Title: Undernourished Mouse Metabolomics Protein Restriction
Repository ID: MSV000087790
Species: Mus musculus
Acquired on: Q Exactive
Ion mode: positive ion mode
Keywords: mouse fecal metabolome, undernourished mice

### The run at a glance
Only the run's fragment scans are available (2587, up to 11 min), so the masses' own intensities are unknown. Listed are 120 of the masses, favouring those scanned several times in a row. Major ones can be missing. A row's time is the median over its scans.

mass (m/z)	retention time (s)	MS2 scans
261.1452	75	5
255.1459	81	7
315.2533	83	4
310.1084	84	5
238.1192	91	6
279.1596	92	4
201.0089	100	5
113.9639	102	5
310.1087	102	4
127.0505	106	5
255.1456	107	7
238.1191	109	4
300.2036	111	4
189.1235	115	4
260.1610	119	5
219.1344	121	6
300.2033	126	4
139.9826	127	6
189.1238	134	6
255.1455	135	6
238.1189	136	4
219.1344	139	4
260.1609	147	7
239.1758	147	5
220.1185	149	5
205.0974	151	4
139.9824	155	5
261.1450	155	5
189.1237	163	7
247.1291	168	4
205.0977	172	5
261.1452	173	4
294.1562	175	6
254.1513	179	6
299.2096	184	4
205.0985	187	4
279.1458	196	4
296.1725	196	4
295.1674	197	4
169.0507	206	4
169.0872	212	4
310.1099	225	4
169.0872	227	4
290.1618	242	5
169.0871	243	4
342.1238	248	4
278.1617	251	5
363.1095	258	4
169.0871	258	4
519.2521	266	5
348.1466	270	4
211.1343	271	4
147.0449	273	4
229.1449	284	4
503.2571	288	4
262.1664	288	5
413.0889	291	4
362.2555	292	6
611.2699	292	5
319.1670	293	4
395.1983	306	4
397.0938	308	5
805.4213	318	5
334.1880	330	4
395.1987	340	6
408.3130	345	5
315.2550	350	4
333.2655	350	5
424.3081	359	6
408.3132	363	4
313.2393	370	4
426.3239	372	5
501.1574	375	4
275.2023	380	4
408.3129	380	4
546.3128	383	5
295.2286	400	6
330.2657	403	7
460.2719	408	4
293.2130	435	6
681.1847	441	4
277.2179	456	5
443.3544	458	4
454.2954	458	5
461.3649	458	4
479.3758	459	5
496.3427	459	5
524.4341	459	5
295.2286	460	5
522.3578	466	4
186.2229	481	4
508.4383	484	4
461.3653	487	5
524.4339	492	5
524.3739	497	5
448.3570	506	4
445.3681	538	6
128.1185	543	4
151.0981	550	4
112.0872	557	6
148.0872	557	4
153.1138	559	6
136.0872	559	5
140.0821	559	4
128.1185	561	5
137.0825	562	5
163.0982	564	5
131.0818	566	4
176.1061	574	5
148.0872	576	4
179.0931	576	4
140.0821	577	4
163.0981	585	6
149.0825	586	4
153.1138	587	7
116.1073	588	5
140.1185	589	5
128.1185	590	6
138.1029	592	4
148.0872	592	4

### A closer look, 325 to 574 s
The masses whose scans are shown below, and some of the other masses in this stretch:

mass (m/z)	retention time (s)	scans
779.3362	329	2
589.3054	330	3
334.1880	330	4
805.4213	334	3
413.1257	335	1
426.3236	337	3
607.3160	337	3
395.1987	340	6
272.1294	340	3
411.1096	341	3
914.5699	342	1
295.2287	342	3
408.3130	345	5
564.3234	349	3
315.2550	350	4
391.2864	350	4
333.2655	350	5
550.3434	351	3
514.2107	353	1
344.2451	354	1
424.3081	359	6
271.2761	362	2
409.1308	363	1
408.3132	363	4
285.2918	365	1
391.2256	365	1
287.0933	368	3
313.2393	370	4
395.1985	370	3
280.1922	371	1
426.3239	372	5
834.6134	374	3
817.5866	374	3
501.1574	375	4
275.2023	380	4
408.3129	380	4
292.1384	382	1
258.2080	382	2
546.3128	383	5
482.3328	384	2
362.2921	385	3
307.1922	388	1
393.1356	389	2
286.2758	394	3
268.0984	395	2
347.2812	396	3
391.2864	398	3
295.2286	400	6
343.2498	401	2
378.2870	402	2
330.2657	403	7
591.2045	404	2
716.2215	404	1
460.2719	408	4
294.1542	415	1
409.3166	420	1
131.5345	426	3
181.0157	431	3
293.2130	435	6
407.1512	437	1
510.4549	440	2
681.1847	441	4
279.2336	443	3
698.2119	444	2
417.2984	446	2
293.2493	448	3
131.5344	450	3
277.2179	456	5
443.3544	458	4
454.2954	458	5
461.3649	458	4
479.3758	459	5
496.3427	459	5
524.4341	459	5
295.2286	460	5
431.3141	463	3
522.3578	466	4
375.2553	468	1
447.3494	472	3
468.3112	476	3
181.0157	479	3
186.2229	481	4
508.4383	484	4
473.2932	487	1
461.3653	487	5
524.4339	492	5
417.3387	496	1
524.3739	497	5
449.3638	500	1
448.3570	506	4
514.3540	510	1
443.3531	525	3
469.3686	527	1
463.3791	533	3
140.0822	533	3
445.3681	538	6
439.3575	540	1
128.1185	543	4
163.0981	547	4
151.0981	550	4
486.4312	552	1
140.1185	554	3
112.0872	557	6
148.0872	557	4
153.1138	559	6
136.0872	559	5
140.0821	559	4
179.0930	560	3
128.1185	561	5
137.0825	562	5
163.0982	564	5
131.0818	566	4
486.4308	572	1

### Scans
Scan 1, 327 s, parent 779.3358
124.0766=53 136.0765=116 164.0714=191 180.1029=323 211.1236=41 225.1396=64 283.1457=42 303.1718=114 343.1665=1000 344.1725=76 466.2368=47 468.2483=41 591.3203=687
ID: Small ions: 136.0765 C8H10NO+, 124.0766 C7H10NO+. No confident formula. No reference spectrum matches.

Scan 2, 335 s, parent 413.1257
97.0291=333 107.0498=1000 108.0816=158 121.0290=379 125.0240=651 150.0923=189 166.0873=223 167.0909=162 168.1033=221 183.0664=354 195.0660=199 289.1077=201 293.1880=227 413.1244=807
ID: C22H21O8+; most likely C22H20O8 as [M+H]+. No structure assigned.
Annotated peaks: 97.0291 C5H5O2+ | 107.0498 C7H7O+ | 121.0290 C7H5O2+ | 125.0240 C6H5O3+ | 183.0664 C9H11O4+ | 195.0660 C10H11O4+ | 289.1077 C16H17O5+ (loss of C6H4O3) | 413.1244 C22H21O8+ precursor

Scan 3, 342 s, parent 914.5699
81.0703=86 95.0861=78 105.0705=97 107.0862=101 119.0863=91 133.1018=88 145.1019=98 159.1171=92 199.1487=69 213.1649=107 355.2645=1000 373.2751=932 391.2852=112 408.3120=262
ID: Small ions: 159.1171 C12H15+, 145.1019 C11H13+, 133.1018 C10H13+, 119.0863 C9H11+, 107.0862 C8H11+, 105.0705 C8H9+, 95.0861 C7H11+, 81.0703 C6H9+. No confident formula. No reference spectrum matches.

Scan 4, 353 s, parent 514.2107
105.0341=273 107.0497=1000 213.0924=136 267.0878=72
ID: C27H32NO9+; most likely C27H28O9 as [M+NH4]+. No structure assigned. Class: Organooxygen compounds.
Annotated peaks: 105.0341 C7H5O+ | 107.0497 C7H7O+ | 213.0924 C14H13O2+ | 267.0878 C13H15O6+

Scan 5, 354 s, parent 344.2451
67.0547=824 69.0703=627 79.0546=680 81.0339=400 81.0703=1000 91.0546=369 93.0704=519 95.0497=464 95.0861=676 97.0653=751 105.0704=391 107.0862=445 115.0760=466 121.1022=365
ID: C18H34NO5+; most likely C18H30O5 as [M+NH4]+. No structure assigned.
Annotated peaks: 67.0547 C5H7+ | 69.0703 C5H9+ | 79.0546 C6H7+ | 81.0339 C5H5O+ | 81.0703 C6H9+ | 91.0546 C7H7+ | 93.0704 C7H9+ | 95.0497 C6H7O+ | 95.0861 C7H11+ | 97.0653 C6H9O+ | 105.0704 C8H9+ | 107.0862 C8H11+ | 115.0760 C6H11O2+ | 121.1022 C9H13+

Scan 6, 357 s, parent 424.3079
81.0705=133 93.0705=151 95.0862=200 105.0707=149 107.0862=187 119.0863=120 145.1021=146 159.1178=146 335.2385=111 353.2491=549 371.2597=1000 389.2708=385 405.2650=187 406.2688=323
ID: C24H42NO5+; most likely C24H38O5 as [M+NH4]+. No structure assigned.
Annotated peaks: 81.0705 C6H9+ | 93.0705 C7H9+ | 95.0862 C7H11+ | 105.0707 C8H9+ | 107.0862 C8H11+ | 119.0863 C9H11+ | 145.1021 C11H13+ | 159.1178 C12H15+ | 335.2385 C24H31O+ | 353.2491 C24H33O2+ | 371.2597 C24H35O3+ (loss of 2 H2O + NH3) | 389.2708 C24H37O4+ (loss of H2O + NH3)

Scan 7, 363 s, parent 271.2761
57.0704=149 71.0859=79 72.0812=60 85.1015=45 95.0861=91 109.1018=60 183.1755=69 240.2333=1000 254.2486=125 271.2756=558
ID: Ion formula C16H35N2O+; adduct and structure open.
Annotated peaks: 57.0704 C4H9+ | 71.0859 C5H11+ | 72.0812 C4H10N+ (loss of C12H25NO) | 85.1015 C6H13+ (loss of C10H22N2O) | 95.0861 C7H11+ | 109.1018 C8H13+ | 183.1755 C12H23O+ (loss of C4H12N2) | 240.2333 C15H30NO+ (loss of CH5N) | 254.2486 C16H32NO+ (loss of NH3) | 271.2756 C16H35N2O+ precursor

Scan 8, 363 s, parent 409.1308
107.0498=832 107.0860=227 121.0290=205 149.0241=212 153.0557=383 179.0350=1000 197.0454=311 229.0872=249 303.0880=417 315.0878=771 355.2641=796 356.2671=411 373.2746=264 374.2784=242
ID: C23H21O7+; most likely C23H20O7 as [M+H]+. No structure assigned.
Annotated peaks: 107.0498 C7H7O+ | 107.0860 C8H11+ | 121.0290 C7H5O2+ | 149.0241 C8H5O3+ | 153.0557 C8H9O3+ | 179.0350 C9H7O4+ | 197.0454 C9H9O5+ | 229.0872 C14H13O3+ (loss of C9H8O4) | 303.0880 C16H15O6+ (loss of C7H6O) | 315.0878 C17H15O6+ (loss of C6H6O)

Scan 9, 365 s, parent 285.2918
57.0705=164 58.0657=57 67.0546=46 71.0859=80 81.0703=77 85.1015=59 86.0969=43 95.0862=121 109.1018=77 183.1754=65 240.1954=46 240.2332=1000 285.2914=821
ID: C17H36N2O, [M+H]+: N-[3-(Dimethylamino)propyl]dodecanamide or an isomer (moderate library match). C(CCCCCCCCCC)C(=O)NCCCN(C)C Chain isomers are possible.
Annotated peaks: 57.0705 C4H9+ | 58.0657 C3H8N+ | 67.0546 C5H7+ | 71.0859 C5H11+ | 81.0703 C6H9+ | 85.1015 C6H13+ | 86.0969 C5H12N+ (loss of C12H25NO) | 95.0862 C7H11+ | 109.1018 C8H13+ | 183.1754 C12H23O+ (loss of C5H14N2) | 240.2332 C15H30NO+ (loss of C2H7N) | 285.2914 C17H37N2O+ precursor

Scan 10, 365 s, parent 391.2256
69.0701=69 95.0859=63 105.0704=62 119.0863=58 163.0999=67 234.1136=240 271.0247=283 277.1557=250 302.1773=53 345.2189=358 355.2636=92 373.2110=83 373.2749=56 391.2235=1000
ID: Ion formula probably C21H31N2O5+.
Annotated peaks: 69.0701 C5H9+ | 95.0859 C7H11+ | 105.0704 C8H9+ | 119.0863 C9H11+ | 163.0999 C10H13NO+• | 234.1136 C13H16NO3+ (loss of C8H15NO2) | 277.1557 C15H21N2O3+ (loss of C6H10O2) | 302.1773 C18H24NO3+ (loss of C3H7NO2) | 345.2189 C20H29N2O3+ (loss of CH2O2) | 391.2235 C21H31N2O5+ precursor

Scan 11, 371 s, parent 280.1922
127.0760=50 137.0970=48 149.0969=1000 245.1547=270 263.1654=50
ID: Ion formula C16H26NO3+; adduct and structure open.
Annotated peaks: 127.0760 C7H11O2+ (loss of C9H15NO) | 137.0970 C9H13O+ (loss of C7H13NO2) | 149.0969 C10H13O+ (loss of C6H13NO2) | 245.1547 C16H21O2+ (loss of H2O + NH3) | 263.1654 C16H23O3+ (loss of NH3)

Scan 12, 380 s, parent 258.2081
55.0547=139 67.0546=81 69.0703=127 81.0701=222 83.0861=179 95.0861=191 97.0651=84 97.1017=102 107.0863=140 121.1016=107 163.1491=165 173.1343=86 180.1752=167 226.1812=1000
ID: C14H28NO3+; most likely C14H27NO3 as [M+H]+. No structure assigned.
Annotated peaks: 55.0547 C4H7+ | 67.0546 C5H7+ (loss of C9H21NO3) | 69.0703 C5H9+ (loss of C9H19NO3) | 81.0701 C6H9+ (loss of C8H19NO3) | 83.0861 C6H11+ (loss of C8H17NO3) | 95.0861 C7H11+ (loss of C7H17NO3) | 97.0651 C6H9O+ (loss of C8H19NO2) | 97.1017 C7H13+ (loss of C7H15NO3) | 107.0863 C8H11+ | 121.1016 C9H13+ | 163.1491 C12H19+ | 173.1343 C13H17+ | 180.1752 C12H22N+ (loss of C2H6O3) | 226.1812 C13H24NO2+ (loss of CH4O)

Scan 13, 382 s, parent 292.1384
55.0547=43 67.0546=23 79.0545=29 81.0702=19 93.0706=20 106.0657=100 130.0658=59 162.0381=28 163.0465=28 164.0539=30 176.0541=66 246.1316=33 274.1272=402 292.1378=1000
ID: C16H22NO2S+; most likely C16H21NO2S as [M+H]+. No structure assigned.
Annotated peaks: 55.0547 C4H7+ | 67.0546 C5H7+ | 79.0545 C6H7+ | 81.0702 C6H9+ | 93.0706 C7H9+ (loss of C9H13NO2S) | 106.0657 C7H8N+ (loss of C9H14O2S) | 130.0658 C9H8N+ (loss of C7H14O2S) | 162.0381 C9H8NS+ (loss of C7H14O2) | 164.0539 C9H10NS+ (loss of C7H12O2) | 176.0541 C10H10NS+ (loss of C6H12O2) | 246.1316 C15H20NS+ (loss of CH2O2) | 274.1272 C16H20NOS+ (loss of H2O) | 292.1378 C16H22NO2S+ precursor

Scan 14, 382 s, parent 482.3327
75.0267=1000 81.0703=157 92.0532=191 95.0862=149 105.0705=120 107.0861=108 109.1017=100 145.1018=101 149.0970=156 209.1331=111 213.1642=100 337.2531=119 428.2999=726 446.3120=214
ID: C27H48NO4S+; most likely C27H47NO4S as [M+H]+. No structure assigned.
Annotated peaks: 75.0267 C3H7S+ | 81.0703 C6H9+ | 92.0532 C3H10NS+ | 95.0862 C7H11+ | 105.0705 C8H9+ | 107.0861 C8H11+ | 109.1017 C8H13+ | 145.1018 C11H13+ | 149.0970 C10H13O+ | 209.1331 C16H17+ | 213.1642 C16H21+ | 337.2531 C24H33O+ | 428.2999 C27H42NOS+ (loss of 3 H2O) | 446.3120 C27H44NO2S+ (loss of 2 H2O)
Ranked candidates for C27H47NO4S [M+H]+: CSCCNC(=O)CCC(C)C1CCC2C3C(O)CC4CC(O)CCC4(C)C3CC(O)C12C, p=0.45 | CSCCNC(=O)CCC(C)C1CCC2C3C(O)C(O)C4CC(O)CCC4(C)C3CCC12C, p=0.14 | CSCCNC(=O)CCC(C)C1C(O)CC2C3C(O)CC4CC(O)CCC4(C)C3CCC21C (in silico), p=0.03 | not listed, p=0.38

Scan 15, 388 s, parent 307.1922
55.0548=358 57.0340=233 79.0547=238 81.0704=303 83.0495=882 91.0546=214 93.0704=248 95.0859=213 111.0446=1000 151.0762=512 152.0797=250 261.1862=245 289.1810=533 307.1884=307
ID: A weak lead: FA 18:5;O2, C18H26O4, [M+H]+.
Annotated peaks: 55.0548 C4H7+ | 57.0340 C3H5O+ | 79.0547 C6H7+ | 81.0704 C6H9+ | 83.0495 C5H7O+ | 91.0546 C7H7+ | 93.0704 C7H9+ | 95.0859 C7H11+ | 111.0446 C6H7O2+ (loss of C12H20O2) | 151.0762 C9H11O2+ (loss of C9H16O2) | 261.1862 C17H25O2+ (loss of CH2O2) | 289.1810 C18H25O3+ (loss of H2O) | 307.1884 C18H27O4+ precursor

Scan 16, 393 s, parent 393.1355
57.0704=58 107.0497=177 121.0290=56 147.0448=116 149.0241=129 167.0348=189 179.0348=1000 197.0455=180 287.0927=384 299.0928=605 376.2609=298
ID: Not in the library, but it fragments like 2',4'-dihydroxy-3'-(2-hydroxy benzyl)-6'-methoxy chalcone (COc1cc(O)c(Cc2ccccc2O)c(O)c1C(=O)C=Cc1ccccc1) offset by +15.9949 = +O. Ion C23H21O6+, neutral C23H20O6. Reads as an extra oxygen (hydroxylated or oxidized form). Treat the relationship as a lead only.
Annotated peaks: 107.0497 C7H7O+ | 121.0290 C7H5O2+ | 147.0448 C9H7O2+ | 149.0241 C8H5O3+ | 167.0348 C8H7O4+ | 179.0348 C9H7O4+ | 197.0455 C9H9O5+ (loss of C14H12O) | 287.0927 C16H15O5+ (loss of C7H6O) | 299.0928 C17H15O5+ (loss of C6H6O)

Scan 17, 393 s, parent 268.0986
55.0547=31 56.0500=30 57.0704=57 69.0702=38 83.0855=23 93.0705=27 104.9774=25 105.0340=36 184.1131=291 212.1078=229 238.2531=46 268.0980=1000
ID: Ion formula C16H14NO3+; adduct and structure open. Class: Coumarins and derivatives. May be an in-source fragment.
Annotated peaks: 55.0547 C4H7+ | 56.0500 C3H6N+ | 93.0705 C7H9+ (loss of C9H5NO3) | 105.0340 C7H5O+ (loss of C9H9NO2) | 184.1131 C13H14N+ (loss of C3O3) | 212.1078 C14H14NO+ (loss of C2O2) | 268.0980 C16H14NO3+ precursor

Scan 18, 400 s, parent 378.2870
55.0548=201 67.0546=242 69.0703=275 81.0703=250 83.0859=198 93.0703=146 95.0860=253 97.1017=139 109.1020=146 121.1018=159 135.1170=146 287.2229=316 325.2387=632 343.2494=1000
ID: A weak lead: MG 16:1;O2, C19H36O6, [M+NH4]+.
Annotated peaks: 55.0548 C4H7+ | 67.0546 C5H7+ | 69.0703 C5H9+ | 81.0703 C6H9+ | 83.0859 C6H11+ | 93.0703 C7H9+ | 95.0860 C7H11+ | 97.1017 C7H13+ | 109.1020 C8H13+ | 121.1018 C9H13+ | 135.1170 C10H15+ | 287.2229 C16H31O4+ (loss of C3H9NO2) | 325.2387 C19H33O4+ (loss of 2 H2O + NH3) | 343.2494 C19H35O5+ (loss of H2O + NH3)

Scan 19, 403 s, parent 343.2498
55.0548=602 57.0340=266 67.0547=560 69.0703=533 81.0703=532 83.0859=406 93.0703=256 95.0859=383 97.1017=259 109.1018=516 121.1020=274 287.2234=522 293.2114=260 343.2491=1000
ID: Appears at about the same time as scan 18, and the two masses fit one molecule, C19H36O6, as [M+NH4]+ there and [M+H-H2O]+ here. So this ion is probably C19H35O5+.
Annotated peaks: 55.0548 C4H7+ | 67.0547 C5H7+ | 69.0703 C5H9+ | 81.0703 C6H9+ | 83.0859 C6H11+ | 93.0703 C7H9+ | 95.0859 C7H11+ | 97.1017 C7H13+ | 109.1018 C8H13+ | 121.1020 C9H13+ | 343.2491 C19H35O5+ precursor

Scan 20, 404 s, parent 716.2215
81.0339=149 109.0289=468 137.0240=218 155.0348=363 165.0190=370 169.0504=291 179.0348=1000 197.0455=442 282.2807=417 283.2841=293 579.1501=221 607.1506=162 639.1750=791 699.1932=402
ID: C34H38NO16+; most likely C34H34O16 as [M+NH4]+. No structure assigned.
Annotated peaks: 81.0339 C5H5O+ | 109.0289 C6H5O2+ | 137.0240 C7H5O3+ | 155.0348 C7H7O4+ | 165.0190 C8H5O4+ | 169.0504 C8H9O4+ | 179.0348 C9H7O4+ | 197.0455 C9H9O5+ | 579.1501 C30H27O12+ (loss of C4H11NO4) | 607.1506 C31H27O13+ | 639.1750 C32H31O14+ (loss of C2H7NO2) | 699.1932 C34H35O16+ (loss of NH3)

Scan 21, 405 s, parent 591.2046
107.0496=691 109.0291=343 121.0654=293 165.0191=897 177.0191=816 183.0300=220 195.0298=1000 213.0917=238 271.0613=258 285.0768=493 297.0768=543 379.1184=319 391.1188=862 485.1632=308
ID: C36H31O8+; most likely C36H30O8 as [M+H]+. No structure assigned.
Annotated peaks: 107.0496 C7H7O+ | 109.0291 C6H5O2+ | 121.0654 C8H9O+ | 165.0191 C8H5O4+ | 177.0191 C9H5O4+ | 183.0300 C8H7O5+ | 195.0298 C9H7O5+ | 213.0917 C14H13O2+ | 271.0613 C15H11O5+ | 285.0768 C16H13O5+ | 297.0768 C17H13O5+ | 379.1184 C22H19O6+ | 391.1188 C23H19O6+ | 485.1632 C29H25O7+ (loss of C7H6O)

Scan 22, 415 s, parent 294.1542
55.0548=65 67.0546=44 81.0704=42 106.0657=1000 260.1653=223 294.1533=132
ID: C16H24NO2S+; most likely C16H23NO2S as [M+H]+. No structure assigned.
Annotated peaks: 55.0548 C4H7+ | 67.0546 C5H7+ | 81.0704 C6H9+ | 106.0657 C7H8N+ (loss of C9H16O2S) | 260.1653 C16H22NO2+ (loss of H2S) | 294.1533 C16H24NO2S+ precursor

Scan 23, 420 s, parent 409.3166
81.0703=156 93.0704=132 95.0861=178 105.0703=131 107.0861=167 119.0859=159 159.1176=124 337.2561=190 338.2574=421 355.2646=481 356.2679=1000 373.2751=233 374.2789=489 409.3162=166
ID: Ion formula C24H42NO4+; adduct and structure open. What was isolated is the M+1 isotope of that ion.

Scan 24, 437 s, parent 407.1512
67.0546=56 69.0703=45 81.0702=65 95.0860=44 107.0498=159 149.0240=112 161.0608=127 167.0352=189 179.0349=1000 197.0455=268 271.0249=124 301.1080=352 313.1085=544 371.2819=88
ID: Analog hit: 2',4'-dihydroxy-3'-(2-hydroxy benzyl)-6'-methoxy chalcone | COc1cc(O)c(Cc2ccccc2O)c(O)c1C(=O)C=Cc1ccccc1 | [M+H]+ | delta +30.0106 | +CH2O. Ion C24H23O6+, neutral C24H22O6. The link is tentative.
Annotated peaks: 107.0498 C7H7O+ | 149.0240 C8H5O3+ | 161.0608 C10H9O2+ | 167.0352 C8H7O4+ | 179.0349 C9H7O4+ | 197.0455 C9H9O5+ | 301.1080 C17H17O5+ (loss of C7H6O) | 313.1085 C18H17O5+ (loss of C6H6O)

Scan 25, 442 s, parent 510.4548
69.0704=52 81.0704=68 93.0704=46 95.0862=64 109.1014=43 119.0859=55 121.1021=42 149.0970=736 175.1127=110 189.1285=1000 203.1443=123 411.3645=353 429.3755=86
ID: The ion is best explained as C31H60NO4+.
Annotated peaks: 69.0704 C5H9+ | 81.0704 C6H9+ | 93.0704 C7H9+ | 95.0862 C7H11+ | 109.1014 C8H13+ | 119.0859 C9H11+ | 121.1021 C9H13+ | 149.0970 C10H13O+ | 175.1127 C12H15O+ | 189.1285 C13H17O+ | 203.1443 C14H19O+ | 411.3645 C29H47O+ | 429.3755 C29H49O2+

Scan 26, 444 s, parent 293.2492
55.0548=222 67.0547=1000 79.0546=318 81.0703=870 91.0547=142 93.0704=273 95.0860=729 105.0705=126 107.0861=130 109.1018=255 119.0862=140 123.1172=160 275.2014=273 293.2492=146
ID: Ion formula C19H33O2+; adduct and structure open. Class: Fatty Acyls.
Annotated peaks: 55.0548 C4H7+ | 67.0547 C5H7+ | 79.0546 C6H7+ | 81.0703 C6H9+ | 91.0547 C7H7+ | 93.0704 C7H9+ | 95.0860 C7H11+ (loss of C12H22O2) | 105.0705 C8H9+ (loss of C11H24O2) | 107.0861 C8H11+ (loss of C11H22O2) | 109.1018 C8H13+ (loss of C11H20O2) | 119.0862 C9H11+ (loss of C10H22O2) | 123.1172 C9H15+ (loss of C10H18O2) | 293.2492 C19H33O2+ precursor

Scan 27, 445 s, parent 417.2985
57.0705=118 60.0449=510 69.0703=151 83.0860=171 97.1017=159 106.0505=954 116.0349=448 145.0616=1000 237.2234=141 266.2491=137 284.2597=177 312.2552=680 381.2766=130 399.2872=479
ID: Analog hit: 3-hydroxyhexadecanoyl serine | CCCCCCCCCCCCCC(O)CC(=O)NC(CO)C(=O)O | [M+H]+ | delta +57.0215 | +C2H3NO. That gives C21H40N2O6 ([M+H]+). The formula is firmer than the structure.
Annotated peaks: 57.0705 C4H9+ | 60.0449 C2H6NO+ | 69.0703 C5H9+ | 83.0860 C6H11+ | 97.1017 C7H13+ | 106.0505 C3H8NO3+ | 145.0616 C5H9N2O3+ | 237.2234 C16H29O+ (loss of C5H12N2O5) | 381.2766 C21H37N2O4+ (loss of 2 H2O) | 399.2872 C21H39N2O5+ (loss of H2O)

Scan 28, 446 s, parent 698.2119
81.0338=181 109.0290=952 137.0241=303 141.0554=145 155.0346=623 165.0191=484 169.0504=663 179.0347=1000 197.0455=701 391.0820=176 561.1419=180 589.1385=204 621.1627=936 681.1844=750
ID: C34H36NO15+; most likely C34H32O15 as [M+NH4]+. No structure assigned. Class: Benzopyrans.
Annotated peaks: 81.0338 C5H5O+ | 109.0290 C6H5O2+ | 137.0241 C7H5O3+ | 141.0554 C7H9O3+ | 155.0346 C7H7O4+ | 165.0191 C8H5O4+ | 169.0504 C8H9O4+ | 179.0347 C9H7O4+ | 197.0455 C9H9O5+ | 391.0820 C22H15O7+ | 561.1419 C30H25O11+ (loss of C4H11NO4) | 589.1385 C31H25O12+ | 621.1627 C32H29O13+ (loss of C2H7NO2) | 681.1844 C34H33O15+ (loss of NH3)
Ranked candidates for C34H32O15 [M+NH4]+: COC(=O)C12Oc3c(c(O)cc(C)c3-c3ccc4c(c3O)C(O)=C3C(=O)CC(C)C(O)C3(C(=O)OC)O4)C(O)=C1C(=O)CCC2OC(C)=O, p=0.06 | COC(=O)C12Oc3cc(C)c(-c4ccc(O)c5c4OC4(C(=O)OC)C(C(=O)CC(C)C4OC(C)=O)C5=O)c(O)c3C(=O)C1C(=O)CCC2O, p=0.06 | not listed, p=0.88

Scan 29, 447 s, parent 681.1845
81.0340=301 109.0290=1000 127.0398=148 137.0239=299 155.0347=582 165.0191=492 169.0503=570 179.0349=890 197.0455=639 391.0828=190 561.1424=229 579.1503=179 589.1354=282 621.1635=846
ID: Appears at about the same time as scan 28, and together they fit one molecule, C34H32O15, as [M+NH4]+ there and [M+H]+ here. That would make the ion C34H33O15+.
Annotated peaks: 81.0340 C5H5O+ | 109.0290 C6H5O2+ | 127.0398 C6H7O3+ | 137.0239 C7H5O3+ | 155.0347 C7H7O4+ | 165.0191 C8H5O4+ | 169.0503 C8H9O4+ | 179.0349 C9H7O4+ | 197.0455 C9H9O5+ | 391.0828 C22H15O7+ | 561.1424 C30H25O11+ (loss of C4H8O4) | 579.1503 C30H27O12+ (loss of C4H6O3) | 589.1354 C31H25O12+ (loss of C3H8O3) | 621.1635 C32H29O13+ (loss of C2H4O2)

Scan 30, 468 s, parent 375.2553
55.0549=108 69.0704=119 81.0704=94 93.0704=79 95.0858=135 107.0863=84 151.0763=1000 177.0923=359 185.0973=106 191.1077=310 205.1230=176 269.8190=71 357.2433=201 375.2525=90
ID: Ion formula C23H35O4+; adduct and structure open.
Annotated peaks: 55.0549 C4H7+ | 69.0704 C5H9+ | 81.0704 C6H9+ | 93.0704 C7H9+ | 95.0858 C7H11+ | 107.0863 C8H11+ | 151.0763 C9H11O2+ | 177.0923 C11H13O2+ (loss of C12H22O2) | 185.0973 C13H13O+ (loss of C10H22O3) | 191.1077 C12H15O2+ (loss of C11H20O2) | 205.1230 C13H17O2+ (loss of C10H18O2) | 357.2433 C23H33O3+ (loss of H2O) | 375.2525 C23H35O4+ precursor

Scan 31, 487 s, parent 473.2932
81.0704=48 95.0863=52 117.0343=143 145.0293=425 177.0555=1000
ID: Ion formula C28H41O6+; adduct and structure open.
Annotated peaks: 81.0704 C6H9+ | 95.0863 C7H11+ | 117.0343 C8H5O+ | 145.0293 C9H5O2+ | 177.0555 C10H9O3+

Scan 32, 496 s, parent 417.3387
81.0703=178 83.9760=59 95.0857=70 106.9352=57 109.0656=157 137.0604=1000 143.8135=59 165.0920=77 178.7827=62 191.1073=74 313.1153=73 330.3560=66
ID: Ion formula C27H45O3+; adduct and structure open.
Annotated peaks: 81.0703 C6H9+ | 95.0857 C7H11+ | 109.0656 C7H9O+ | 137.0604 C8H9O2+ | 165.0920 C10H13O2+ | 191.1073 C12H15O2+

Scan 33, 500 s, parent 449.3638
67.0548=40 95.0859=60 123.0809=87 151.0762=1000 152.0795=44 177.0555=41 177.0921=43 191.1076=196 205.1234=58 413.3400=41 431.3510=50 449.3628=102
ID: Ion formula probably C28H49O4+.
Annotated peaks: 67.0548 C5H7+ | 95.0859 C7H11+ | 123.0809 C8H11O+ | 151.0762 C9H11O2+ | 177.0555 C10H9O3+ | 177.0921 C11H13O2+ | 191.1076 C12H15O2+ | 205.1234 C13H17O2+ | 449.3628 C28H49O4+ precursor

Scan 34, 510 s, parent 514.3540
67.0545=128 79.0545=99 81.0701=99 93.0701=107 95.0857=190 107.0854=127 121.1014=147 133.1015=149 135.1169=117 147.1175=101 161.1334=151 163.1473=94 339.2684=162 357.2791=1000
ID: C31H48NO5+; most likely C31H44O5 as [M+NH4]+. No structure assigned. Class: Steroids and steroid derivatives.
Annotated peaks: 67.0545 C5H7+ | 79.0545 C6H7+ | 81.0701 C6H9+ | 93.0701 C7H9+ | 95.0857 C7H11+ | 107.0854 C8H11+ | 121.1014 C9H13+ | 133.1015 C10H13+ | 135.1169 C10H15+ | 147.1175 C11H15+ | 161.1334 C12H17+ | 339.2684 C24H35O+ (loss of C7H13NO4) | 357.2791 C24H37O2+ (loss of C7H11NO3)

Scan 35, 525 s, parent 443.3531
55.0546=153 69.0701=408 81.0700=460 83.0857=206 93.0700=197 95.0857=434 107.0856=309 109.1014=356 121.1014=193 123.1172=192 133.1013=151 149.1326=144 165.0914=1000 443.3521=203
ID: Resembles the [M+H]+ spectrum of 11-oxo-alpha-amyrin (CC1CCC2(C)CCC3(C)C(=CC(=O)C4C5(C)CCC(O)C(C)(C)C5CCC43C)C2C1C, m/z 441.3727); the precursor differs by +O -CH2. Ion C29H47O3+, neutral C29H46O3. The scaffold is a hypothesis.
Annotated peaks: 55.0546 C4H7+ | 69.0701 C5H9+ | 81.0700 C6H9+ | 83.0857 C6H11+ | 93.0700 C7H9+ | 95.0857 C7H11+ | 107.0856 C8H11+ | 109.1014 C8H13+ | 121.1014 C9H13+ | 123.1172 C9H15+ | 133.1013 C10H13+ | 149.1326 C11H17+ | 165.0914 C10H13O2+ | 443.3521 C29H47O3+ precursor

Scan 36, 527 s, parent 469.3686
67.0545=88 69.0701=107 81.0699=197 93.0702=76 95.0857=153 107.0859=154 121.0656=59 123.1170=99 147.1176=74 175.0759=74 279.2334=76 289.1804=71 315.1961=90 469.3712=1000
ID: Tentative formulas, best first: C31H49O3+ 0.53. The first would be C31H48O3 as [M+H]+. Assuming C31H49O3+: fragment formulas: 315.1961 C20H27O3+, 289.1804 C18H25O3+, 279.2334 C18H31O2+, 175.0759 C11H11O2+, 147.1176 C11H15+, 123.1170 C9H15+, 121.0656 C8H9O+, 107.0859 C8H11+, 95.0857 C7H11+, 93.0702 C7H9+, 81.0699 C6H9+, 69.0701 C5H9+, 67.0545 C5H7+. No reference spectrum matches. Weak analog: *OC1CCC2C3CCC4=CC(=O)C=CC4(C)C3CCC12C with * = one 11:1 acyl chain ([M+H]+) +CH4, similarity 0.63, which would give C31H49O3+.

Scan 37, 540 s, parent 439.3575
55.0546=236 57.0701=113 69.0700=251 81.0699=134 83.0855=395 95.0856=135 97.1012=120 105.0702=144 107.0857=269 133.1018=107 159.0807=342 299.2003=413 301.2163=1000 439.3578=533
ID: Ion formula C30H47O2+; adduct and structure open.
Annotated peaks: 55.0546 C4H7+ | 57.0701 C4H9+ | 69.0700 C5H9+ | 81.0699 C6H9+ | 83.0855 C6H11+ | 95.0856 C7H11+ | 97.1012 C7H13+ | 105.0702 C8H9+ | 107.0857 C8H11+ | 133.1018 C10H13+ | 159.0807 C11H11O+ | 301.2163 C20H29O2+ (loss of C10H18) | 439.3578 C30H47O2+ precursor

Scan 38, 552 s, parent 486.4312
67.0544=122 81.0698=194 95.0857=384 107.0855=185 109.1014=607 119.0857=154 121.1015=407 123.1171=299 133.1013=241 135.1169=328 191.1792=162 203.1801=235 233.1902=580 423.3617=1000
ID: Ion formula C32H56NO2+; adduct and structure open.
Annotated peaks: 67.0544 C5H7+ | 81.0698 C6H9+ | 95.0857 C7H11+ | 107.0855 C8H11+ | 109.1014 C8H13+ | 119.0857 C9H11+ | 121.1015 C9H13+ | 123.1171 C9H15+ | 133.1013 C10H13+ | 135.1169 C10H15+ | 203.1801 C15H23+ | 233.1902 C16H25O+

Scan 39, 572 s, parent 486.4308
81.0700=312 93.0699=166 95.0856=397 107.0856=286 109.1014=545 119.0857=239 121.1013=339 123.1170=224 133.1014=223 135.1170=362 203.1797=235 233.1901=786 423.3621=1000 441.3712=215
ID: Ion formula C32H56NO2+; adduct and structure open.
Annotated peaks: 81.0700 C6H9+ | 93.0699 C7H9+ | 95.0856 C7H11+ | 107.0856 C8H11+ | 109.1014 C8H13+ | 119.0857 C9H11+ | 121.1013 C9H13+ | 123.1170 C9H15+ | 133.1014 C10H13+ | 135.1170 C10H15+ | 203.1797 C15H23+ | 233.1901 C16H25O+ | 423.3621 C30H47O+

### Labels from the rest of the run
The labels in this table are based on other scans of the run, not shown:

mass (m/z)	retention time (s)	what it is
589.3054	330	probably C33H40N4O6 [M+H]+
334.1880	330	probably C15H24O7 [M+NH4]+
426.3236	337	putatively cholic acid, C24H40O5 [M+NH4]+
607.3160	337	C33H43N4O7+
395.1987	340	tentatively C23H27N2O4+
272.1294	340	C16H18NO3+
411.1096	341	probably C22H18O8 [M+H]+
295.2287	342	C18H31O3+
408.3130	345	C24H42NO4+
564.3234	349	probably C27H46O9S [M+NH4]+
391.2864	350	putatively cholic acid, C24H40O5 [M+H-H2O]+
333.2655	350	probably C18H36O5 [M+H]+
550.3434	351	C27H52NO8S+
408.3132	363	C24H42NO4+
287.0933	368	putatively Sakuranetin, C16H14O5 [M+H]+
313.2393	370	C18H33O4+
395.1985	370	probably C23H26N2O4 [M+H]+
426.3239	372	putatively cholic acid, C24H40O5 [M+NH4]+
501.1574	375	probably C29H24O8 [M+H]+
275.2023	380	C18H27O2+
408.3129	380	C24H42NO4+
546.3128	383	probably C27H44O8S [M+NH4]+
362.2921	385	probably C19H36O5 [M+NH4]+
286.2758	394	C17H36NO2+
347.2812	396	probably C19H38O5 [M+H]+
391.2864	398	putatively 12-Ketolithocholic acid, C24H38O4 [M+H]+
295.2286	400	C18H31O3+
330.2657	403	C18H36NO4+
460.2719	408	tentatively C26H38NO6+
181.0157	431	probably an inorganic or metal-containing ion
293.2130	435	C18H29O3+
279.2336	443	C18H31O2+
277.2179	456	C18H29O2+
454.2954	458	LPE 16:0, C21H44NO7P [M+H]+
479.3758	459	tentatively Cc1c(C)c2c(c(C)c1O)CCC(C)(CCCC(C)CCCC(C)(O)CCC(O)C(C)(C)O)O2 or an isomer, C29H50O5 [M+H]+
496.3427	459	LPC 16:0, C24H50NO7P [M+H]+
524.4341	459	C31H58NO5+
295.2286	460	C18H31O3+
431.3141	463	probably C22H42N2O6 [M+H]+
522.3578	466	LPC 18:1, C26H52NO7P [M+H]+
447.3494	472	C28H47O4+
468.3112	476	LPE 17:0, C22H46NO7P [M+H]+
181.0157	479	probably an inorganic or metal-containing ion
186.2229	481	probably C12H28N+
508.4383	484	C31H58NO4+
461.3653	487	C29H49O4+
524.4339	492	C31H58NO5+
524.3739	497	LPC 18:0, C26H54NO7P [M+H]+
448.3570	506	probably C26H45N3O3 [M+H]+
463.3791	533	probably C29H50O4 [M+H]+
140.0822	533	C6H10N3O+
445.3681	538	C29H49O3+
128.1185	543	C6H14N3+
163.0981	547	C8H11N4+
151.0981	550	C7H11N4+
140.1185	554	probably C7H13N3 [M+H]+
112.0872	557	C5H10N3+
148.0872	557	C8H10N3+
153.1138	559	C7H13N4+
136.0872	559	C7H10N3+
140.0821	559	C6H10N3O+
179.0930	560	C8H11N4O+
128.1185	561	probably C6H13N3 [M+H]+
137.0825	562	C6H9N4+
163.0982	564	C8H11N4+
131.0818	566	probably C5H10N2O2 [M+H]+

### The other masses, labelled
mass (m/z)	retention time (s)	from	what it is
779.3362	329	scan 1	unknown
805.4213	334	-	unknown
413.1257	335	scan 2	probably C22H20O8 [M+H]+
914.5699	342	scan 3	unknown
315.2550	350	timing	probably [M+H-H2O]+ of the molecule that gives 333.2655 (C18H36O5)
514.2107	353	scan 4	probably C27H28O9 [M+NH4]+
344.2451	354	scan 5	probably C18H30O5 [M+NH4]+
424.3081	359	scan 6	probably C24H38O5 [M+NH4]+
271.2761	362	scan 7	C16H35N2O+
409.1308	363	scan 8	probably C23H20O7 [M+H]+
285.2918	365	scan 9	tentatively N-[3-(Dimethylamino)propyl]dodecanamide or an isomer, C17H36N2O [M+H]+, usually a lab contaminant
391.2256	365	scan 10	tentatively C21H31N2O5+
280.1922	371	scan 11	C16H26NO3+
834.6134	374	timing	probably [2M+NH4]+ of the molecule that gives 426.3239 (putatively cholic acid)
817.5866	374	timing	probably [2M+H]+ of the molecule that gives 426.3239 (putatively cholic acid)
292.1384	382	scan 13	probably C16H21NO2S [M+H]+
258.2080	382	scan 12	probably C14H27NO3 [M+H]+
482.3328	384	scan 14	probably C27H47NO4S [M+H]+
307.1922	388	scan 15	tentatively FA 18:5;O2, C18H26O4 [M+H]+
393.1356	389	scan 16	C23H21O6+
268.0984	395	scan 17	C16H14NO3+
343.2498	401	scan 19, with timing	probably [M+H-H2O]+ of the molecule that gives 378.2870 (tentatively MG 16:1;O2)
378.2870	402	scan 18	tentatively MG 16:1;O2, C19H36O6 [M+NH4]+
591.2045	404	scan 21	probably C36H30O8 [M+H]+
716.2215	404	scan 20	probably C34H34O16 [M+NH4]+
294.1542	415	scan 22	probably C16H23NO2S [M+H]+
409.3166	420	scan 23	perhaps an isotope peak of C24H42NO4+
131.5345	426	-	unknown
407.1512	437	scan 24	probably C24H22O6 [M+H]+
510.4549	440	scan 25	C31H60NO4+
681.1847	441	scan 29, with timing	probably [M+H]+ of the molecule that gives 698.2119 (C34H32O15)
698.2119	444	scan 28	probably C34H32O15 [M+NH4]+
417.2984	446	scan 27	probably C21H40N2O6 [M+H]+
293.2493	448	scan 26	C19H33O2+
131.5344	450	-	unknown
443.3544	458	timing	probably [M+H-2H2O]+ of the molecule that gives 479.3758 (C29H50O5)
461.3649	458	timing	probably [M+H-H2O]+ of the molecule that gives 479.3758 (C29H50O5)
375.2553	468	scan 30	C23H35O4+
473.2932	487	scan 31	C28H41O6+
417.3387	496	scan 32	C27H45O3+
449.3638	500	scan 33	tentatively C28H49O4+
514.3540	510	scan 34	probably C31H44O5 [M+NH4]+
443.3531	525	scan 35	probably C29H46O3 [M+H]+
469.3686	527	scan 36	unknown
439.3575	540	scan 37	C30H47O2+
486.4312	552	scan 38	C32H56NO2+
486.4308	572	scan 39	C32H56NO2+

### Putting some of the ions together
- At 350 s, 2 masses probably come from one molecule, C18H36O5: 333.2655 [M+H]+ and 315.2550 [M+H-H2O]+.
- At 372 s, 3 masses probably come from one molecule, putatively cholic acid (C24H40O5): 426.3239 [M+NH4]+, 817.5866 [2M+H]+ and 834.6134 [2M+NH4]+.
- At 402 s, 2 masses probably come from one molecule, tentatively MG 16:1;O2 (C19H36O6): 378.2870 [M+NH4]+ and 343.2498 [M+H-H2O]+.
- At 444 s, 2 masses probably come from one molecule, C34H32O15: 698.2119 [M+NH4]+ and 681.1847 [M+H]+.
- At 459 s, 3 masses probably come from one molecule, tentatively Cc1c(C)c2c(c(C)c1O)CCC(C)(CCCC(C)CCCC(C)(O)CCC(O)C(C)(C)O)O2 or an isomer (C29H50O5): 479.3758 [M+H]+, 461.3649 [M+H-H2O]+ and 443.3544 [M+H-2H2O]+.